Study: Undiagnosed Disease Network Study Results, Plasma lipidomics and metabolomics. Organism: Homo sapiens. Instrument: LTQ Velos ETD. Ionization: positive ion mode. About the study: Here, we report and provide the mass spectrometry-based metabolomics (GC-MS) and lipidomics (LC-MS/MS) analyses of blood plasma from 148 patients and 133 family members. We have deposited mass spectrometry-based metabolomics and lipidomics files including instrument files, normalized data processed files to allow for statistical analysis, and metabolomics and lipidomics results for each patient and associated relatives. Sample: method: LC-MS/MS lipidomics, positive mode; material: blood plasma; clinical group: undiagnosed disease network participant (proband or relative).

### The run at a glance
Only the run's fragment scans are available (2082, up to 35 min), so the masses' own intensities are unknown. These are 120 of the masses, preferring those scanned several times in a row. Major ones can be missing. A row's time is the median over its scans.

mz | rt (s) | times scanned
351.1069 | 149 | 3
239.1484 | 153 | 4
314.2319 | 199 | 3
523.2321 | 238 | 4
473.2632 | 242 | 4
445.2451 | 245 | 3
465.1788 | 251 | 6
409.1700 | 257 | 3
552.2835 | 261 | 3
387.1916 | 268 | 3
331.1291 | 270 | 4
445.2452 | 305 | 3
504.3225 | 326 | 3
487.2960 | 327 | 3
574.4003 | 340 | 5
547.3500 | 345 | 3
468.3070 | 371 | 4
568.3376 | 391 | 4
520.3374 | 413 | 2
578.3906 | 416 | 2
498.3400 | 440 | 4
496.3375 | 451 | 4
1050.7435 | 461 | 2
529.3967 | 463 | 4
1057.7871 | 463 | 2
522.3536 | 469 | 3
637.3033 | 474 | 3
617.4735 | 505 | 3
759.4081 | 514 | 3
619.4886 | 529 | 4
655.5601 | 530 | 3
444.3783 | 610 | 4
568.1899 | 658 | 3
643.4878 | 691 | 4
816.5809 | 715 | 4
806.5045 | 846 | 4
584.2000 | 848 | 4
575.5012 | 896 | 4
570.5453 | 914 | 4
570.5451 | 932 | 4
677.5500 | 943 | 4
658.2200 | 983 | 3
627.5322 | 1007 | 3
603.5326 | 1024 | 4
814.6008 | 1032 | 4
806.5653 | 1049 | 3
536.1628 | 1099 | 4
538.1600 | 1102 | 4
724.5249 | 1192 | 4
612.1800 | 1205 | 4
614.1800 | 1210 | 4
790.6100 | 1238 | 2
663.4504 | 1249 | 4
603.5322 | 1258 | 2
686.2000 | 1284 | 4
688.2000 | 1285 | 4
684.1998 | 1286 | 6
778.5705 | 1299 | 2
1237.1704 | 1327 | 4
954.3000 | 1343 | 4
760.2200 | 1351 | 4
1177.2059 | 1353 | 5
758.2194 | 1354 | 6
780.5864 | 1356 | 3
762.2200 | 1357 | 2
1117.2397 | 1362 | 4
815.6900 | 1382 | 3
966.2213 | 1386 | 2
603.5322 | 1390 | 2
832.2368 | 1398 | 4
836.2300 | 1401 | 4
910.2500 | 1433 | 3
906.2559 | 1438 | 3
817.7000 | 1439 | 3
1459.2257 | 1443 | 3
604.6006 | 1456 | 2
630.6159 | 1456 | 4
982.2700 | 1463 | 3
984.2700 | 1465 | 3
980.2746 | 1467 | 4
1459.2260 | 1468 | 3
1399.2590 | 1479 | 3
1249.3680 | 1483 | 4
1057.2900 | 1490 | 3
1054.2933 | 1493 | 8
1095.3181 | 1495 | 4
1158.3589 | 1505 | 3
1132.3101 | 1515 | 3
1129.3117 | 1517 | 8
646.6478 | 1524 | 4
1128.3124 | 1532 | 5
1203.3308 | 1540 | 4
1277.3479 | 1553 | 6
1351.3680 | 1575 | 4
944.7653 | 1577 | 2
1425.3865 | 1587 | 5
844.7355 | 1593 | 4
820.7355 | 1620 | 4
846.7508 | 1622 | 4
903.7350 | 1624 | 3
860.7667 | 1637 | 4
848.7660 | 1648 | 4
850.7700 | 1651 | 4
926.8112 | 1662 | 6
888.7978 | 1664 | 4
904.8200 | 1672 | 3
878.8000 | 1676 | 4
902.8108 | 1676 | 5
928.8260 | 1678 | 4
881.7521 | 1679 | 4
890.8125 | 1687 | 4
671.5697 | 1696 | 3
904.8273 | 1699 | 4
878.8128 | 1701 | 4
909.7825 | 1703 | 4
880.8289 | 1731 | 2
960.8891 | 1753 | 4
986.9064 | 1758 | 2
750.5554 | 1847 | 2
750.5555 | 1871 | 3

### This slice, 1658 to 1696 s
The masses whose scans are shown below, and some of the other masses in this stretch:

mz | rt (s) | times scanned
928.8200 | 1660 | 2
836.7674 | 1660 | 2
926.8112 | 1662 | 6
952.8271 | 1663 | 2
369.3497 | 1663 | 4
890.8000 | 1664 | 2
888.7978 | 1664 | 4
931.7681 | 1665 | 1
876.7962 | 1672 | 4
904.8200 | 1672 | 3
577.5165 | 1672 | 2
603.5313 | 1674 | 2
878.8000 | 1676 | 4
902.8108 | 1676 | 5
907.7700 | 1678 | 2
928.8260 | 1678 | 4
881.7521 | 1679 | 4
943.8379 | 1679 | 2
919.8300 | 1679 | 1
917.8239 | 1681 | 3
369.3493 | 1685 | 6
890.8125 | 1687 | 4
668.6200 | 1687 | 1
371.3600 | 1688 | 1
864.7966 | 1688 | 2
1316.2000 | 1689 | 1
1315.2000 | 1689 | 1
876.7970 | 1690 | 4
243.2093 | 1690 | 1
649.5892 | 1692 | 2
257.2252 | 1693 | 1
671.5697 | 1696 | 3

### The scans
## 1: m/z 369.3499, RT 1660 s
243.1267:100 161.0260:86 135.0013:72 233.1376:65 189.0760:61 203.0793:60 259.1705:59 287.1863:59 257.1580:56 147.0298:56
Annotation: The ion is C27H45+. This scan alone may not settle the call. Some main peaks are unassigned, so the spectrum may be mixed.

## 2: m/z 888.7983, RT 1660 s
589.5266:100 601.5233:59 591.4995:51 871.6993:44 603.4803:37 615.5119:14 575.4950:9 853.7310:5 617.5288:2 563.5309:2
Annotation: Ion formula probably C56H106NO6+.

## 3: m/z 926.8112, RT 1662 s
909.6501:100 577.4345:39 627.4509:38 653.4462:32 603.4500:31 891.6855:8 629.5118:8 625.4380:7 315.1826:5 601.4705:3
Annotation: Ion formula probably C59H108NO6+. This scan alone may not settle the call. Some main peaks are unassigned, so the spectrum may be mixed.

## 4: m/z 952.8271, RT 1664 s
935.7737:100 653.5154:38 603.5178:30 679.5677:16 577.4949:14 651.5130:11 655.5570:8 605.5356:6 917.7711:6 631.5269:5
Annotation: The ion is C61H110NO6+. Some main peaks are unassigned, so the spectrum may be mixed.

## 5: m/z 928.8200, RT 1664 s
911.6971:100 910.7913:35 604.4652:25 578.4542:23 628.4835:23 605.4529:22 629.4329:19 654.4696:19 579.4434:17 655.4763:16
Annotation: Ion formula probably C59H108NO6+. The selected precursor is its M+2 isotope peak.

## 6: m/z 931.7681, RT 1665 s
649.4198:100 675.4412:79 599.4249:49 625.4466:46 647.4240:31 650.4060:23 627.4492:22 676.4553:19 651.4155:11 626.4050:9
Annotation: Ion formula probably C61H103O6+. This scan alone may not settle the call.

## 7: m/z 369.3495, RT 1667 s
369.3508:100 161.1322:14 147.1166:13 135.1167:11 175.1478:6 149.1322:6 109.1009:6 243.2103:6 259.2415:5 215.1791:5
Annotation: The ion is C27H45+.

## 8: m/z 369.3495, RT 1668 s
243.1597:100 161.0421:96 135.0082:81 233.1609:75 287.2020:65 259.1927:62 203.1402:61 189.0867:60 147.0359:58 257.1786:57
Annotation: The ion is C27H45+. This scan alone may not settle the call. Some main peaks are unassigned, so the spectrum may be mixed.

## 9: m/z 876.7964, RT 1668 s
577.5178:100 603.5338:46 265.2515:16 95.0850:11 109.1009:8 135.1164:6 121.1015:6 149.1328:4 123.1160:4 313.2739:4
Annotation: triacylglycerol; TG 52:2; C55H102O6; [M+NH4]+.

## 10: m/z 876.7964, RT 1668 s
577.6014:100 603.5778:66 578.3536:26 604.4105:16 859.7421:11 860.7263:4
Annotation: The ion is C55H106NO6+. This scan alone may not settle the call.

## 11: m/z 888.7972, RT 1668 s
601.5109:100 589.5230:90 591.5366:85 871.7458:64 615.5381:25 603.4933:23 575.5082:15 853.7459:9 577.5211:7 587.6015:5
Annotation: The ion is C56H106NO6+. This scan alone may not settle the call.

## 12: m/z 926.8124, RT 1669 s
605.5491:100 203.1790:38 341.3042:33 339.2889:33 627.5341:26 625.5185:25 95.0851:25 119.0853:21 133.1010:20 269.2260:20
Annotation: [M+NH4]+ of TG 56:5, C59H104O6 (rule-based lipid annotation). Only the total of carbons and double bonds is known.

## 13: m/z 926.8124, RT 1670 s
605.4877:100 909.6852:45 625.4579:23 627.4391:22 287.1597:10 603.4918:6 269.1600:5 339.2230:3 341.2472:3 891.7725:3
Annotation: Ion formula probably C59H108NO6+. Some main peaks are unassigned, so the spectrum may be mixed.

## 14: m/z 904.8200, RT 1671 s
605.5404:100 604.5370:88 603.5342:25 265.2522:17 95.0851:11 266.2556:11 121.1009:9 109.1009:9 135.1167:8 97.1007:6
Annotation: The ion is C57H108NO6+. The selected precursor is its M+2 isotope peak.

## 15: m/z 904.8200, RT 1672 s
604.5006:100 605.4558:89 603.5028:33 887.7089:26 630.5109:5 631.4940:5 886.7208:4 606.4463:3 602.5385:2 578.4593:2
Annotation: Ion formula probably C57H108NO6+. The selected precursor is its M+2 isotope peak.

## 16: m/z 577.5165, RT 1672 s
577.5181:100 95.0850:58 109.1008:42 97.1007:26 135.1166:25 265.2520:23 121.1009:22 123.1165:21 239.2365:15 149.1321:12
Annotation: The ion is C37H69O4+.

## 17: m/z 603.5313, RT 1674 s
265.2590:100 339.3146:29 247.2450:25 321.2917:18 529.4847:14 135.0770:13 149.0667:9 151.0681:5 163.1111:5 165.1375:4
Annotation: Ion formula probably C39H71O4+. Some main peaks are unassigned, so the spectrum may be mixed.

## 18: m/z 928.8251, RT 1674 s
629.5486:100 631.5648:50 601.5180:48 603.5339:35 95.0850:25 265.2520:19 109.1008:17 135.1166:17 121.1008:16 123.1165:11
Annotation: [M+NH4]+ of TG 56:4, C59H106O6 (rule-based lipid annotation). Sum composition; the individual chains are not resolved.

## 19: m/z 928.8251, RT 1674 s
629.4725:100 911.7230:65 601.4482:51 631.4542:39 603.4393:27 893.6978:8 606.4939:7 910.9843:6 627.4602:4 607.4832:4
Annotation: The ion is C59H110NO6+. This scan alone may not settle the call. Some main peaks are unassigned, so the spectrum may be mixed.

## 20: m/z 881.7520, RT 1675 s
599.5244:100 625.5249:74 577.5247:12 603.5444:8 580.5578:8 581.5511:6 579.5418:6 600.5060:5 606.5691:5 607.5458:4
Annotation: Ion C55H102NaO6+, likely [M+Na]+ of C55H102O6; structure open. Class: Glycerolipids. This scan alone may not settle the call.

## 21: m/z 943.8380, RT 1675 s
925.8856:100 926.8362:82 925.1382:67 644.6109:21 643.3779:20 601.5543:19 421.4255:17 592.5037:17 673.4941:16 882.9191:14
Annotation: The ion is C59H111N2O6+. This ion alone may not settle the call.

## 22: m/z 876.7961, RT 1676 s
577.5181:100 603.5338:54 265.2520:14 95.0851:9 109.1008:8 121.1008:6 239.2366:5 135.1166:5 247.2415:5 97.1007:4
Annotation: Fragments: 603.5338 C39H71O4+, 577.5181 C37H69O4+. triacylglycerol; TG 52:2; C55H102O6; [M+NH4]+.

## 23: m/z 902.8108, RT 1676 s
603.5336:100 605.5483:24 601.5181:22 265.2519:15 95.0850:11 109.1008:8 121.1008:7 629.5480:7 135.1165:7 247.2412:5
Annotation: Peaks explained: 605.5483 C39H73O4+, 603.5336 C39H71O4+, 601.5181 C39H69O4+, 265.2519 C18H33O+, 109.1008 C8H13+, 95.0850 C7H11+. Lipid: TG 54:3 (C57H104O6, [M+NH4]+).

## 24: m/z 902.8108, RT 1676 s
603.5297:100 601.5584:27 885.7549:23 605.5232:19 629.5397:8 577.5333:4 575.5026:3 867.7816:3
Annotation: triacylglycerol; TG 54:3; C57H104O6; [M+NH4]+.

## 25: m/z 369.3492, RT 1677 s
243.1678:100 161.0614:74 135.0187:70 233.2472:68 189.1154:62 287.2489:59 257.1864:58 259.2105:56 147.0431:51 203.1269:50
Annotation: The ion is C27H45+. This scan alone may not settle the call. Some main peaks are unassigned, so the spectrum may be mixed.

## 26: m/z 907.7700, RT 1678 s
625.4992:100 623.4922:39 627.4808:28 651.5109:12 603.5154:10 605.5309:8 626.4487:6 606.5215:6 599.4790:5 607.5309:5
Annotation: The ion is C57H104NaO6+. This scan alone may not settle the call.

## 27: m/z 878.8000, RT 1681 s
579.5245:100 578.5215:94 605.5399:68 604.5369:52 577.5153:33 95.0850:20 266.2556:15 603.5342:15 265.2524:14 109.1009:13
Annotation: Ion formula probably C55H106NO6+. The selected precursor is its M+2 isotope peak.

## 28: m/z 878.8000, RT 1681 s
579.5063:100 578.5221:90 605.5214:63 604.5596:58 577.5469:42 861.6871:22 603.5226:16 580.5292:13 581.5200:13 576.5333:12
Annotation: Ion formula probably C55H106NO6+. The selected precursor is its M+2 isotope peak.

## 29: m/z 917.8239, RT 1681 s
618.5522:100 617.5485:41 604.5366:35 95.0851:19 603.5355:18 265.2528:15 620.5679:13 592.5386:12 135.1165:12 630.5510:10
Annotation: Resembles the [M+NH4]+ spectrum of TG 53:3 (m/z 888.8015); the precursor differs by +CH3N. Likely C57H105NO6, observed as [M+NH4]+. The formula is firmer than the structure.

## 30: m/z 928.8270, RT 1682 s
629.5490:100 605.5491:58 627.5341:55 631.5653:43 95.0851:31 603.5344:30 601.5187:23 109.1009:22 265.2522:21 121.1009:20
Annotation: [M+NH4]+ of TG 56:4, C59H106O6 (rule-based lipid annotation).

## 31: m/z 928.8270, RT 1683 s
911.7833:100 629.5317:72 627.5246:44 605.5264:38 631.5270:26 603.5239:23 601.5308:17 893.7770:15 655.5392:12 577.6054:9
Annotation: Ion formula probably C59H110NO6+. This scan alone may not settle the call.

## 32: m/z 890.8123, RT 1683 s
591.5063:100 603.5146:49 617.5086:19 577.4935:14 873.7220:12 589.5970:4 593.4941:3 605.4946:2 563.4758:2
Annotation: The ion is C56H108NO6+. Some main peaks are unassigned, so the spectrum may be mixed.

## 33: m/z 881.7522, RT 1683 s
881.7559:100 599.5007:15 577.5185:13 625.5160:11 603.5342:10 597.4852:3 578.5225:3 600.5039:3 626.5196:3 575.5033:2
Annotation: Ion C55H102NaO6+, likely [M+Na]+ of C55H102O6; structure open. Class: Glycerolipids.

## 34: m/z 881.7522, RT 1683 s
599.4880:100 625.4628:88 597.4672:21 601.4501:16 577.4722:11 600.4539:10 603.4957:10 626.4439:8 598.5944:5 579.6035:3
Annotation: The ion is C57H101O6+. This scan alone may not settle the call.

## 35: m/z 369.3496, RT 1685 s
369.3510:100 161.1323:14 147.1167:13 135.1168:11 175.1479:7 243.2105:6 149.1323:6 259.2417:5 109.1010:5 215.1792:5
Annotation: The ion is C27H45+. Class: Steroids and steroid derivatives.

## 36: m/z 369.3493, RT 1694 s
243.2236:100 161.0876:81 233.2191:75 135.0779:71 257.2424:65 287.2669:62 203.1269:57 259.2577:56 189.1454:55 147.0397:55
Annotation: The ion is C27H45+. This scan alone may not settle the call. Some main peaks are unassigned, so the spectrum may be mixed.

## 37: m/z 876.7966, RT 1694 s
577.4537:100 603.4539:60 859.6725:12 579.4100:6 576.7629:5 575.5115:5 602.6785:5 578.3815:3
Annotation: Ion formula probably C55H106NO6+. This scan alone may not settle the call. Some main peaks are unassigned, so the spectrum may be mixed.

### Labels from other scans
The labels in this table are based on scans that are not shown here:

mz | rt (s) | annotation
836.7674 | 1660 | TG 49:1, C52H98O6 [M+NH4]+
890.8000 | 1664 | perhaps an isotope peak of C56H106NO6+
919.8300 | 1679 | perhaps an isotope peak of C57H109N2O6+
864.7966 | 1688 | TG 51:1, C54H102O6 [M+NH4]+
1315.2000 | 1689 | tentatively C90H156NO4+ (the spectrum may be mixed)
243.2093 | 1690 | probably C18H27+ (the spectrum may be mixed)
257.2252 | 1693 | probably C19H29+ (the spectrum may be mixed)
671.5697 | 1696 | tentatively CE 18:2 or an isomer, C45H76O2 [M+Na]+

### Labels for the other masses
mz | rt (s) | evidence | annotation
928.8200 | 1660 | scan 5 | perhaps an isotope peak of C59H108NO6+
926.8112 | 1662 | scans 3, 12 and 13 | TG 56:5, C59H104O6 [M+NH4]+
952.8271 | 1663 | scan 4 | probably C61H110NO6+ (the spectrum may be mixed)
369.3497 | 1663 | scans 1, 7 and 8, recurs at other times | probably C27H45+ (the spectrum may be mixed) (perhaps background, or a peak's tail)
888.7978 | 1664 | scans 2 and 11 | tentatively C56H106NO6+
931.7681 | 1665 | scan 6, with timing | tentatively C61H103O6+, though it may just be [M+Na]+ of the molecule that gives 926.8112 (TG 56:5)
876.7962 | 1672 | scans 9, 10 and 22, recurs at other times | TG 52:2, C55H102O6 [M+NH4]+ (perhaps background, or a peak's tail)
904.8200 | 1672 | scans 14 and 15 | perhaps an isotope peak of C57H108NO6+
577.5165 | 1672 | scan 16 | C37H69O4+
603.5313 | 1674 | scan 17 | tentatively C39H71O4+ (the spectrum may be mixed)
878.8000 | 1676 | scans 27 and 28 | perhaps an isotope peak of C55H106NO6+
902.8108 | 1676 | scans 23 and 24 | TG 54:3, C57H104O6 [M+NH4]+
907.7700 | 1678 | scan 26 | probably C57H104NaO6+
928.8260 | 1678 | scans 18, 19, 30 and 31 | TG 56:4, C59H106O6 [M+NH4]+
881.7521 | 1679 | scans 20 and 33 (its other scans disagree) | probably C55H102O6 [M+Na]+
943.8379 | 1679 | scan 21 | probably C59H111N2O6+
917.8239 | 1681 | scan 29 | probably C57H105NO6 [M+NH4]+
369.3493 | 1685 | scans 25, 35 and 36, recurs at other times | probably C27H45+ (the spectrum may be mixed) (perhaps background, or a peak's tail)
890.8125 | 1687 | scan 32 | probably C56H108NO6+ (the spectrum may be mixed)
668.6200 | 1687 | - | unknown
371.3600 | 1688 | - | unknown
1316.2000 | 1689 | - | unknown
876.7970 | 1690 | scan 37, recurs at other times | tentatively C55H106NO6+ (the spectrum may be mixed) (perhaps background, or a peak's tail)
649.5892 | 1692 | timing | probably [M+H]+ of the molecule that gives 671.5697 (tentatively CE 18:2 or an isomer)

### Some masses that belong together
- At 1696 s, 2 masses probably come from one molecule, tentatively CE 18:2 or an isomer (C45H76O2): 671.5697 [M+Na]+ and 649.5892 [M+H]+.